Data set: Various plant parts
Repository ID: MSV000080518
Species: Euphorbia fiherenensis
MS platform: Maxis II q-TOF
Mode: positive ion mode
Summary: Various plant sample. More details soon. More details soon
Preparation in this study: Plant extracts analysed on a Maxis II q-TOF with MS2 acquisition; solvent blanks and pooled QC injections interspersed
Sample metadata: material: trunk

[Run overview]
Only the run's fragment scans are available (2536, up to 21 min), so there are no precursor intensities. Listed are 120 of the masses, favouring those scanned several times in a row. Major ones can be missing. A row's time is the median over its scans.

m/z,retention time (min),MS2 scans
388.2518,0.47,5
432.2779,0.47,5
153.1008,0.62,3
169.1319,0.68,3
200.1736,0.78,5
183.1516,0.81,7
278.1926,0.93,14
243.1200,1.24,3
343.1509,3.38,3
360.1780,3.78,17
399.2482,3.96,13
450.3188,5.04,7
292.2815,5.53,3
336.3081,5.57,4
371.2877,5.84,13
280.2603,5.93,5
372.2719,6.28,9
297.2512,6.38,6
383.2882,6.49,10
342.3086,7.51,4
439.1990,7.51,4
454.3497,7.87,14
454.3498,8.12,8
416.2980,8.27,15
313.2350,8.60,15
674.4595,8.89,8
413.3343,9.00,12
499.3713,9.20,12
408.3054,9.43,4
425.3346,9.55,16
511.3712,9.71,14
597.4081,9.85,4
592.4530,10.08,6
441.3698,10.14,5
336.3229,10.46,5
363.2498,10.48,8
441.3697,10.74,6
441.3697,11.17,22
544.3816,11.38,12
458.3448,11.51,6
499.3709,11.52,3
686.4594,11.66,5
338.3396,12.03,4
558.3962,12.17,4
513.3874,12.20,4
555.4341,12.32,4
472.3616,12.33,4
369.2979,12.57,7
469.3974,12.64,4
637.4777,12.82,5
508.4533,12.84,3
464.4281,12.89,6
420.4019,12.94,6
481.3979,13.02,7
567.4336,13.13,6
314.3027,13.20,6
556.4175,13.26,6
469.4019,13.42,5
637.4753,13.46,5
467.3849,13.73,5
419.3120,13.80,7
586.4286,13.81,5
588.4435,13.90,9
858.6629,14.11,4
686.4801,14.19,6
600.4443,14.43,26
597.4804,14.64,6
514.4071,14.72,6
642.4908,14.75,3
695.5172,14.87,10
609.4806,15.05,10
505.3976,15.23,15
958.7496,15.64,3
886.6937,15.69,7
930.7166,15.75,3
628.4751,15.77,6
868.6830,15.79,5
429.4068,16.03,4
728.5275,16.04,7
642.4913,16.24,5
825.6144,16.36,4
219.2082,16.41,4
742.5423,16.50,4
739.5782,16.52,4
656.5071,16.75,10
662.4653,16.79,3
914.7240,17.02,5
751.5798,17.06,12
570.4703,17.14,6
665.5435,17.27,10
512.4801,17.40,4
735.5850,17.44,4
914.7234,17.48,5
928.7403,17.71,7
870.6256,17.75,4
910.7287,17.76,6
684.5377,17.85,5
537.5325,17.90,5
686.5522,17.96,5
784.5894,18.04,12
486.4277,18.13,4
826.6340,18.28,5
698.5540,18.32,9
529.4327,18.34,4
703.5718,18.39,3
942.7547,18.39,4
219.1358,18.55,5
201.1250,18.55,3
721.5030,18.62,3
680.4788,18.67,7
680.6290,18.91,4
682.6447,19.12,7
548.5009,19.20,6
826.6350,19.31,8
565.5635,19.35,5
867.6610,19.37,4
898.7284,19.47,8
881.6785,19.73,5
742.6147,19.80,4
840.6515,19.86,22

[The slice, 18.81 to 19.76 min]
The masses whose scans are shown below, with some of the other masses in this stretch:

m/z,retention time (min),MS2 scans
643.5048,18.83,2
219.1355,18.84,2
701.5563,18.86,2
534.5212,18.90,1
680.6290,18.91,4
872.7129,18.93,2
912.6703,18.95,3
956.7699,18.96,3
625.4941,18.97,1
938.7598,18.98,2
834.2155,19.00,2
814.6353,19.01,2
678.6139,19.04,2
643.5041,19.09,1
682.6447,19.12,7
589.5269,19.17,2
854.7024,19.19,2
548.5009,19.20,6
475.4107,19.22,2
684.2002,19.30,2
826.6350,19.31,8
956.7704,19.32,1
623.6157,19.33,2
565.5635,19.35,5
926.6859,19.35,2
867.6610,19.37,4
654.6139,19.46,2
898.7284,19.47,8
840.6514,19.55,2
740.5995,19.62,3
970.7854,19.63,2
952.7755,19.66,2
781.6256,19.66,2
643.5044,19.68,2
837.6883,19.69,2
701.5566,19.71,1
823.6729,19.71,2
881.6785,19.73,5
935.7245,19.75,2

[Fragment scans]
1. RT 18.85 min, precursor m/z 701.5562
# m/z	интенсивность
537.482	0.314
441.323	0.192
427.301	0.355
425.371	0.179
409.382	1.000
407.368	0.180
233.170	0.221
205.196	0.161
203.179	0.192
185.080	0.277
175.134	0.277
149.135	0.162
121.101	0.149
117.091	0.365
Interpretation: No formula scored well. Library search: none.

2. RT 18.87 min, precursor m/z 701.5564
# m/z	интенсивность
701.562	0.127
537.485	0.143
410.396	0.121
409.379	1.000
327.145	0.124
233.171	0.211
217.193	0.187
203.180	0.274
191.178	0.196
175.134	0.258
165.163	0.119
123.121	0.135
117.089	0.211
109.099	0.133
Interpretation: Ion C46H78KO2+, likely [M+K]+ of C46H78O2; structure open. Another ion of the same compound would help confirm this.
Fragment ions:
  701.562 = C46H78KO2+ precursor
  409.379 = C30H49+
  217.193 = C16H25+
  203.180 = C15H23+
  191.178 = C14H23+
  165.163 = C12H21+
  117.089 = C6H13O2+
  109.099 = C8H13+

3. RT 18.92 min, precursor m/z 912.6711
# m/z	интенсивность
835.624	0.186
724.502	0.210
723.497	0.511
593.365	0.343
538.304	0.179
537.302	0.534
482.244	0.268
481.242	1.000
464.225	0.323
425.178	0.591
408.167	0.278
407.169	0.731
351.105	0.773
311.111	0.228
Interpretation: Best ion formula, uncertain: C49H95NNaO12+. Another ion of the same compound would help confirm this.
Fragment ions:
  723.497 = C39H72NaO10+ (C10H23NO2 lost)

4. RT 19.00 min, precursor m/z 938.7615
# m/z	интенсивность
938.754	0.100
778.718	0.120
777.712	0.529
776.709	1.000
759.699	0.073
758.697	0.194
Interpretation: Mass differences fit C6H10O5 to 776.709, C6H12O6 to 758.697. No formula scored well. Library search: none.

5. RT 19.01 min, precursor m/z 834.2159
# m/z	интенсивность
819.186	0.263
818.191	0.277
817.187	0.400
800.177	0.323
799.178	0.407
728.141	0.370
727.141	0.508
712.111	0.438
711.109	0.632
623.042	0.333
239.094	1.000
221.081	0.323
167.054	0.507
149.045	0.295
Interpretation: Mass differences fit NH3 to 817.187, H2O + NH3 to 799.178. No formula scored well. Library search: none.

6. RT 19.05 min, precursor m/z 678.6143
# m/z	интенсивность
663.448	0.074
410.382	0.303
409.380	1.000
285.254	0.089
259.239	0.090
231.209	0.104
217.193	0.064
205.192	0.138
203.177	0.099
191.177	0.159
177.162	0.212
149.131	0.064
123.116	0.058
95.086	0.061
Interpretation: Best ion formula, uncertain: C46H80NO2+.
Fragment ions:
  409.380 = C30H49+
  285.254 = C21H33+
  259.239 = C19H31+
  231.209 = C17H27+
  217.193 = C16H25+
  205.192 = C15H25+
  203.177 = C15H23+
  191.177 = C14H23+
  177.162 = C13H21+
  149.131 = C11H17+
  123.116 = C9H15+
  95.086 = C7H11+

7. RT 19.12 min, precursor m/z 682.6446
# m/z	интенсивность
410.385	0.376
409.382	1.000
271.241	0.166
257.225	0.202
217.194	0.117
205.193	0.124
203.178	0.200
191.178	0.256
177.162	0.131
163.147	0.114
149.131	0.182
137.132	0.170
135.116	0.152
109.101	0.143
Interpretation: Ion C46H84NO2+, likely [M+NH4]+ of C46H80O2; structure open. This scan alone may not settle the call.
Fragment ions:
  409.382 = C30H49+
  271.241 = C20H31+
  257.225 = C19H29+
  217.194 = C16H25+
  205.193 = C15H25+
  203.178 = C15H23+
  191.178 = C14H23+
  177.162 = C13H21+
  163.147 = C12H19+
  149.131 = C11H17+
  137.132 = C10H17+
  135.116 = C10H15+
  109.101 = C8H13+

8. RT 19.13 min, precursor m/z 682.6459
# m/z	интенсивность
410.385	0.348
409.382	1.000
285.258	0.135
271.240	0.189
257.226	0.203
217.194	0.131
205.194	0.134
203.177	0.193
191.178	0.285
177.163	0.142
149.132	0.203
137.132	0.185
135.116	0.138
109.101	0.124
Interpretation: Ion C46H84NO2+, likely [M+NH4]+ of C46H80O2; structure open. This scan alone may not settle the call.
Fragment ions:
  409.382 = C30H49+
  285.258 = C21H33+
  271.240 = C20H31+
  257.226 = C19H29+
  217.194 = C16H25+
  205.194 = C15H25+
  203.177 = C15H23+
  191.178 = C14H23+
  177.163 = C13H21+
  149.132 = C11H17+
  137.132 = C10H17+
  135.116 = C10H15+
  109.101 = C8H13+

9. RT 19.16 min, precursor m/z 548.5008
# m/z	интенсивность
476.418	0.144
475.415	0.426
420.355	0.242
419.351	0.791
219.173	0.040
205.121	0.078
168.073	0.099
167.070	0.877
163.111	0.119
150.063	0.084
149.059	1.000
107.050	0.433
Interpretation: Likely Irganox 1076, CCCCCCCCCCCCCCCCCCOC(=O)CCc1cc(C(C)(C)C)c(O)c(C(C)(C)C)c1 or a close isomer (C35H62O3, [M+NH4]+). Class: Fatty Acyls.
Fragment ions:
  475.415 = C31H55O3+ (C4H11N lost)
  419.351 = C27H47O3+ (C8H19N lost)
  219.173 = C15H23O+
  205.121 = C13H17O2+
  167.070 = C9H11O3+
  163.111 = C11H15O+
  149.059 = C9H9O2+
  107.050 = C7H7O+

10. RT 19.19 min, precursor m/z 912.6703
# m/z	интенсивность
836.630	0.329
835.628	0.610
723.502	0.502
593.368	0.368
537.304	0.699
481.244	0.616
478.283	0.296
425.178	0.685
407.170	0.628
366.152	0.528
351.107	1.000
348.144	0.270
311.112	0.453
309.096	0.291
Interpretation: Best ion formula, uncertain: C49H95NNaO12+. Another ion of the same compound would help confirm this.
Fragment ions:
  723.502 = C39H72NaO10+ (C10H23NO2 lost)

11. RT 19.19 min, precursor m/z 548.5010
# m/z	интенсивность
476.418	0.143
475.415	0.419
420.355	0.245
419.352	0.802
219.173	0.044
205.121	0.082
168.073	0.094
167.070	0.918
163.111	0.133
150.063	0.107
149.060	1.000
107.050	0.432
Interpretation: Likely Irganox 1076, CCCCCCCCCCCCCCCCCCOC(=O)CCc1cc(C(C)(C)C)c(O)c(C(C)(C)C)c1 or a close isomer (C35H62O3, [M+NH4]+). Class: Fatty Acyls.
Fragment ions:
  475.415 = C31H55O3+ (C4H11N lost)
  419.352 = C27H47O3+ (C8H19N lost)
  219.173 = C15H23O+
  205.121 = C13H17O2+
  167.070 = C9H11O3+
  163.111 = C11H15O+
  149.060 = C9H9O2+
  107.050 = C7H7O+

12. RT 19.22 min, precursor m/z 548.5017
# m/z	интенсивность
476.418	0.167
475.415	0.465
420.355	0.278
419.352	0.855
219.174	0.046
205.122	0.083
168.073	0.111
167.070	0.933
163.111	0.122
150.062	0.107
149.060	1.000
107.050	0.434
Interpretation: Likely Irganox 1076, CCCCCCCCCCCCCCCCCCOC(=O)CCc1cc(C(C)(C)C)c(O)c(C(C)(C)C)c1 or a close isomer (C35H62O3, [M+NH4]+). Class: Fatty Acyls.
Fragment ions:
  475.415 = C31H55O3+ (C4H11N lost)
  419.352 = C27H47O3+ (C8H19N lost)
  219.174 = C15H23O+
  205.122 = C13H17O2+
  167.070 = C9H11O3+
  163.111 = C11H15O+
  149.060 = C9H9O2+
  107.050 = C7H7O+

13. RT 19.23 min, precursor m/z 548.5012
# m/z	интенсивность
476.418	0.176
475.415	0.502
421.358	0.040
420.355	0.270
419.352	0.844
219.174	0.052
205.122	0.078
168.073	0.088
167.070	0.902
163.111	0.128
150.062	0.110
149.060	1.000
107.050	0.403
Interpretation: Likely Irganox 1076, CCCCCCCCCCCCCCCCCCOC(=O)CCc1cc(C(C)(C)C)c(O)c(C(C)(C)C)c1 or a close isomer (C35H62O3, [M+NH4]+). Class: Fatty Acyls.
Fragment ions:
  475.415 = C31H55O3+ (C4H11N lost)
  419.352 = C27H47O3+ (C8H19N lost)
  219.174 = C15H23O+
  205.122 = C13H17O2+
  167.070 = C9H11O3+
  163.111 = C11H15O+
  149.060 = C9H9O2+
  107.050 = C7H7O+

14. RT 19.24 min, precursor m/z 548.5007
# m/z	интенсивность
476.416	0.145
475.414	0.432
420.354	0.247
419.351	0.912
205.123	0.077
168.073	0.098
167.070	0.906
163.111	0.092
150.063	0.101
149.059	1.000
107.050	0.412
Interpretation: Likely Irganox 1076, CCCCCCCCCCCCCCCCCCOC(=O)CCc1cc(C(C)(C)C)c(O)c(C(C)(C)C)c1 or a close isomer (C35H62O3, [M+NH4]+). Class: Fatty Acyls.
Fragment ions:
  475.414 = C31H55O3+ (C4H11N lost)
  419.351 = C27H47O3+ (C8H19N lost)
  205.123 = C13H17O2+
  167.070 = C9H11O3+
  163.111 = C11H15O+
  149.059 = C9H9O2+
  107.050 = C7H7O+

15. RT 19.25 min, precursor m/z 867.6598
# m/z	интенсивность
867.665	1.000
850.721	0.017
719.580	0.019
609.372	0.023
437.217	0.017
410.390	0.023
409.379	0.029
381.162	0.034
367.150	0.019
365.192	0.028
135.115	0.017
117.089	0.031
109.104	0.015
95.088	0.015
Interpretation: No formula scored well. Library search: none.

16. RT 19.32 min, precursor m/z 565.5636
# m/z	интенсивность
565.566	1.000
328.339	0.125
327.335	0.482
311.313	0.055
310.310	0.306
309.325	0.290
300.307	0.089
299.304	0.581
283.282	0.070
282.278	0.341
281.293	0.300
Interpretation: Likely N-[2-(hexadecanoylamino)ethyl]octadecanamide, CCCCCCCCCCCCCCCCCC(=O)NCCNC(=O)CCCCCCCCCCCCCCC or a close isomer (C36H72N2O2, [M+H]+).
Fragment ions:
  565.566 = C36H73N2O2+ precursor
  327.335 = C20H43N2O+
  310.310 = C20H40NO+
  309.325 = C20H41N2+
  299.304 = C18H39N2O+
  282.278 = C18H36NO+
  281.293 = C18H37N2+

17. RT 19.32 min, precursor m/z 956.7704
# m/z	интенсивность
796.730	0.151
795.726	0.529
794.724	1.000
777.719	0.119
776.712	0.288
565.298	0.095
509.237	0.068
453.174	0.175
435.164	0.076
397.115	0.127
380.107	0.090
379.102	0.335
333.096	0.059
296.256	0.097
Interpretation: Best ion formula, uncertain: C62H102NO6+.

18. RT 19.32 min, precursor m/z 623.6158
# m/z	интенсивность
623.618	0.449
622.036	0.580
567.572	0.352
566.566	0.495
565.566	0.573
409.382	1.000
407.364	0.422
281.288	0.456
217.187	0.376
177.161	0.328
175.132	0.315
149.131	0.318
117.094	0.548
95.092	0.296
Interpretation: No formula scored well. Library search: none.

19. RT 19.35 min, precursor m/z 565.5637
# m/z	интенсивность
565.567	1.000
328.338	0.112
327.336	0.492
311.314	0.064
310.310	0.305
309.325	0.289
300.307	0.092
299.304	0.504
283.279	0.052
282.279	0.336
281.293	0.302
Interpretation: Likely N-[2-(hexadecanoylamino)ethyl]octadecanamide, CCCCCCCCCCCCCCCCCC(=O)NCCNC(=O)CCCCCCCCCCCCCCC or a close isomer (C36H72N2O2, [M+H]+).
Fragment ions:
  565.567 = C36H73N2O2+ precursor
  327.336 = C20H43N2O+
  310.310 = C20H40NO+
  309.325 = C20H41N2+
  299.304 = C18H39N2O+
  282.279 = C18H36NO+
  281.293 = C18H37N2+

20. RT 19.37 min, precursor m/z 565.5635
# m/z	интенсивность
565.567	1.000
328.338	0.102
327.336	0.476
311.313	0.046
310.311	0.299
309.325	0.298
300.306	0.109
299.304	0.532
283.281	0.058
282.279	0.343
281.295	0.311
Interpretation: Likely N-[2-(hexadecanoylamino)ethyl]octadecanamide, CCCCCCCCCCCCCCCCCC(=O)NCCNC(=O)CCCCCCCCCCCCCCC or a close isomer (C36H72N2O2, [M+H]+).
Fragment ions:
  565.567 = C36H73N2O2+ precursor
  327.336 = C20H43N2O+
  310.311 = C20H40NO+
  309.325 = C20H41N2+
  299.304 = C18H39N2O+
  282.279 = C18H36NO+
  281.295 = C18H37N2+

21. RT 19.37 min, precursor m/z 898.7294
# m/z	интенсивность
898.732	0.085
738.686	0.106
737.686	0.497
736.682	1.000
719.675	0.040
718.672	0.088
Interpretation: A weak lead: HexCer 46:2;O4, C52H99NO10, [M+H]+.
Fragment ions:
  898.732 = C52H100NO10+ precursor
  736.682 = C46H90NO5+ (C6H10O5 lost)
  718.672 = C46H88NO4+ (C6H12O6 lost)

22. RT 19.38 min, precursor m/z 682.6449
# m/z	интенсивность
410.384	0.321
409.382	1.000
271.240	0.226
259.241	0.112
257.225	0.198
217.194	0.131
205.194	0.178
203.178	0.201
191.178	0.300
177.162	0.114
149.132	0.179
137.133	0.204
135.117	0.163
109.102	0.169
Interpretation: Low-mass fragments fit 137.133 C10H17+, 109.102 C8H13+. No formula scored well. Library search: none.

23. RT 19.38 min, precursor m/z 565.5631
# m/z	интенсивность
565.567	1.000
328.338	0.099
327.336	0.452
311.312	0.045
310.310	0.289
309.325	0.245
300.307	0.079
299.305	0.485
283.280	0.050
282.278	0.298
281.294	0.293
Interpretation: Likely N-[2-(hexadecanoylamino)ethyl]octadecanamide, CCCCCCCCCCCCCCCCCC(=O)NCCNC(=O)CCCCCCCCCCCCCCC or a close isomer (C36H72N2O2, [M+H]+).
Fragment ions:
  565.567 = C36H73N2O2+ precursor
  327.336 = C20H43N2O+
  310.310 = C20H40NO+
  309.325 = C20H41N2+
  299.305 = C18H39N2O+
  282.278 = C18H36NO+
  281.294 = C18H37N2+

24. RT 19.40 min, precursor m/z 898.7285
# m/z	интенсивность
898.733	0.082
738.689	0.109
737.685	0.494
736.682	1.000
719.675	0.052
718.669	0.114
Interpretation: A weak lead: HexCer 46:2;O4, C52H99NO10, [M+H]+.
Fragment ions:
  898.733 = C52H100NO10+ precursor
  736.682 = C46H90NO5+ (C6H10O5 lost)
  718.669 = C46H88NO4+ (C6H12O6 lost)

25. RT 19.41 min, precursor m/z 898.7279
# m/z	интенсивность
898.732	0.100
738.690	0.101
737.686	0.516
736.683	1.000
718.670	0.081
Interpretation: A weak lead: HexCer 46:2;O4, C52H99NO10, [M+H]+.
Fragment ions:
  898.732 = C52H100NO10+ precursor
  736.683 = C46H90NO5+ (C6H10O5 lost)
  718.670 = C46H88NO4+ (C6H12O6 lost)

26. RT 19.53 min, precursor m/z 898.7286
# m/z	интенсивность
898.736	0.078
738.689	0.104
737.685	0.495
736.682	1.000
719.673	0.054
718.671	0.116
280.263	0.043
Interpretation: A weak lead: HexCer 46:2;O4, C52H99NO10, [M+H]+.
Fragment ions:
  898.736 = C52H100NO10+ precursor
  736.682 = C46H90NO5+ (C6H10O5 lost)
  718.671 = C46H88NO4+ (C6H12O6 lost)
  280.263 = C18H34NO+

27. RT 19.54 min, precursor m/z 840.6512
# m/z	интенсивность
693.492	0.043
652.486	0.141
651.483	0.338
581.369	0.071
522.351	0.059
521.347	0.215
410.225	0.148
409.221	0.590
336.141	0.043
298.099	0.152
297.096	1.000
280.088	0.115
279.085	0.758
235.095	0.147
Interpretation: Ion C48H90NO10+, likely [M+NH4]+ of C48H86O10; structure open.
Fragment ions:
  651.483 = C38H67O8+ (C10H23NO2 lost)
  409.221 = C22H33O7+
  297.096 = C14H17O7+
  279.085 = C14H15O6+
  235.095 = C13H15O4+

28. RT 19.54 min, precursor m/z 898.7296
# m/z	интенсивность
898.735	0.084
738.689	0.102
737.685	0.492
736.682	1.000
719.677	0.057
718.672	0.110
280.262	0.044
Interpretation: A weak lead: HexCer 46:2;O4, C52H99NO10, [M+H]+.
Fragment ions:
  898.735 = C52H100NO10+ precursor
  736.682 = C46H90NO5+ (C6H10O5 lost)
  718.672 = C46H88NO4+ (C6H12O6 lost)
  280.262 = C18H34NO+

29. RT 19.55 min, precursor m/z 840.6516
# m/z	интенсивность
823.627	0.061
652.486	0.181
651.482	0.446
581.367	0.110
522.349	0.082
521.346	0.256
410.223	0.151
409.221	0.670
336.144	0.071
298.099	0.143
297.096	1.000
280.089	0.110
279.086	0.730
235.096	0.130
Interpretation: Ion C48H90NO10+, likely [M+NH4]+ of C48H86O10; structure open.
Fragment ions:
  823.627 = C48H87O10+ (NH3 lost)
  651.482 = C38H67O8+ (C10H23NO2 lost)
  409.221 = C22H33O7+
  336.144 = C17H22NO6+
  297.096 = C14H17O7+
  279.086 = C14H15O6+
  235.096 = C13H15O4+

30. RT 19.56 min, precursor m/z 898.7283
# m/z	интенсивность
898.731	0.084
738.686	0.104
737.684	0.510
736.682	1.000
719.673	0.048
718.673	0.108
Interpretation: A weak lead: HexCer 46:2;O4, C52H99NO10, [M+H]+.
Fragment ions:
  898.731 = C52H100NO10+ precursor
  737.684 = C50H89O3+
  736.682 = C46H90NO5+ (C6H10O5 lost)
  719.673 = C50H87O2+
  718.673 = C46H88NO4+ (C6H12O6 lost)

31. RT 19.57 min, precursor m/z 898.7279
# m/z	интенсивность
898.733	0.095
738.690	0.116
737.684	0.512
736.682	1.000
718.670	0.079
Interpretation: A weak lead: HexCer 46:2;O4, C52H99NO10, [M+H]+.
Fragment ions:
  898.733 = C52H100NO10+ precursor
  737.684 = C50H89O3+
  736.682 = C46H90NO5+ (C6H10O5 lost)
  718.670 = C46H88NO4+ (C6H12O6 lost)

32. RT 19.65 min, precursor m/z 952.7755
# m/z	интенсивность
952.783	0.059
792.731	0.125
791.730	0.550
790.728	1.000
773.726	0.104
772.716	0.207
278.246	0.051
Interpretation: Mass differences fit C6H10O5 to 790.728, C6H12O6 to 772.716. No formula scored well. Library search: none.

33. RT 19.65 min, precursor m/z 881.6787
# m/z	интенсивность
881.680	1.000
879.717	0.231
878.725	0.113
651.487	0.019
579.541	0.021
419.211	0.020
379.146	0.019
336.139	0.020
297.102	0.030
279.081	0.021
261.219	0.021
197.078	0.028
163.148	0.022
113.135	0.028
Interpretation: Best ion formula, uncertain: C50H93N2O10+. Another ion of the same compound would help confirm this.

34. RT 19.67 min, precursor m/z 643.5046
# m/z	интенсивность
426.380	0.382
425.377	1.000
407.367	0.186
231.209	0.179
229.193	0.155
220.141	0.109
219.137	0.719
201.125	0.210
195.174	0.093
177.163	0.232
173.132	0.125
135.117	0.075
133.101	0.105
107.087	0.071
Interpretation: Low-mass fragments fit 107.087 C8H11+. Formula candidates: C39H67N2O5+ 0.11. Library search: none.

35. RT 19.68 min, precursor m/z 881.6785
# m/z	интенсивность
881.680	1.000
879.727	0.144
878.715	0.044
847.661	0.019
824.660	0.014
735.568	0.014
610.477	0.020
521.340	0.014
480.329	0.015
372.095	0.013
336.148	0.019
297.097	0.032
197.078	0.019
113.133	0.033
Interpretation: Best ion formula, uncertain: C50H93N2O10+. Another ion of the same compound would help confirm this.

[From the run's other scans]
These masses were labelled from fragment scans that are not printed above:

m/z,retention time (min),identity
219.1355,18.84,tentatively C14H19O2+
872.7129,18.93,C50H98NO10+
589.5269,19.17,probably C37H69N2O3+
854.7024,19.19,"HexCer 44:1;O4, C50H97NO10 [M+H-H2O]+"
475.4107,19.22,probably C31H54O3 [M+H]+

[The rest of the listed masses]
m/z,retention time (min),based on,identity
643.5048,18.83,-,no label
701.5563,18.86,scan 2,probably C46H78O2 [M+K]+
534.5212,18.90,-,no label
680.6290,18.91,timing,probably [M+NH4]+ of the molecule that gives 701.5563 (C46H78O2)
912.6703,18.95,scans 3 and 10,tentatively C49H95NNaO12+
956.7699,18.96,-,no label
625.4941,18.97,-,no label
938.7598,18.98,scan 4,no label
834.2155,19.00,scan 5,no label
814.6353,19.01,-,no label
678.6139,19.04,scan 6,tentatively C46H80NO2+
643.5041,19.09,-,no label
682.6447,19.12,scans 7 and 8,probably C46H80O2 [M+NH4]+
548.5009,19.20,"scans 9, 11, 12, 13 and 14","likely Irganox 1076 or an isomer, C35H62O3 [M+NH4]+, usually a lab contaminant"
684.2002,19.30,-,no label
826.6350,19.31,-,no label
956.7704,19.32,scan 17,tentatively C62H102NO6+
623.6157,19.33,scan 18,no label
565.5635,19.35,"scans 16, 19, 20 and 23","likely N-[2-(hexadecanoylamino)ethyl]octadecanamide or an isomer, C36H72N2O2 [M+H]+, usually a lab contaminant"
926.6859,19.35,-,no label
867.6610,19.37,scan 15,no label
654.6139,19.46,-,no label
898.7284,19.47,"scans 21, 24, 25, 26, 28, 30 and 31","tentatively HexCer 46:2;O4, C52H99NO10 [M+H]+"
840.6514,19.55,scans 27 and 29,probably C48H86O10 [M+NH4]+
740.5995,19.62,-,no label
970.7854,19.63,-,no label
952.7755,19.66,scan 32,no label
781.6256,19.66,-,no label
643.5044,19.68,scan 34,no label
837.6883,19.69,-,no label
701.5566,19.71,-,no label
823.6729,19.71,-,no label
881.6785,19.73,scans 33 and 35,tentatively C50H93N2O10+
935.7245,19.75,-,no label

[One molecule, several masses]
- At 18.86 min, 2 masses probably come from one molecule, C46H78O2: 701.5563 [M+K]+ and 680.6290 [M+NH4]+.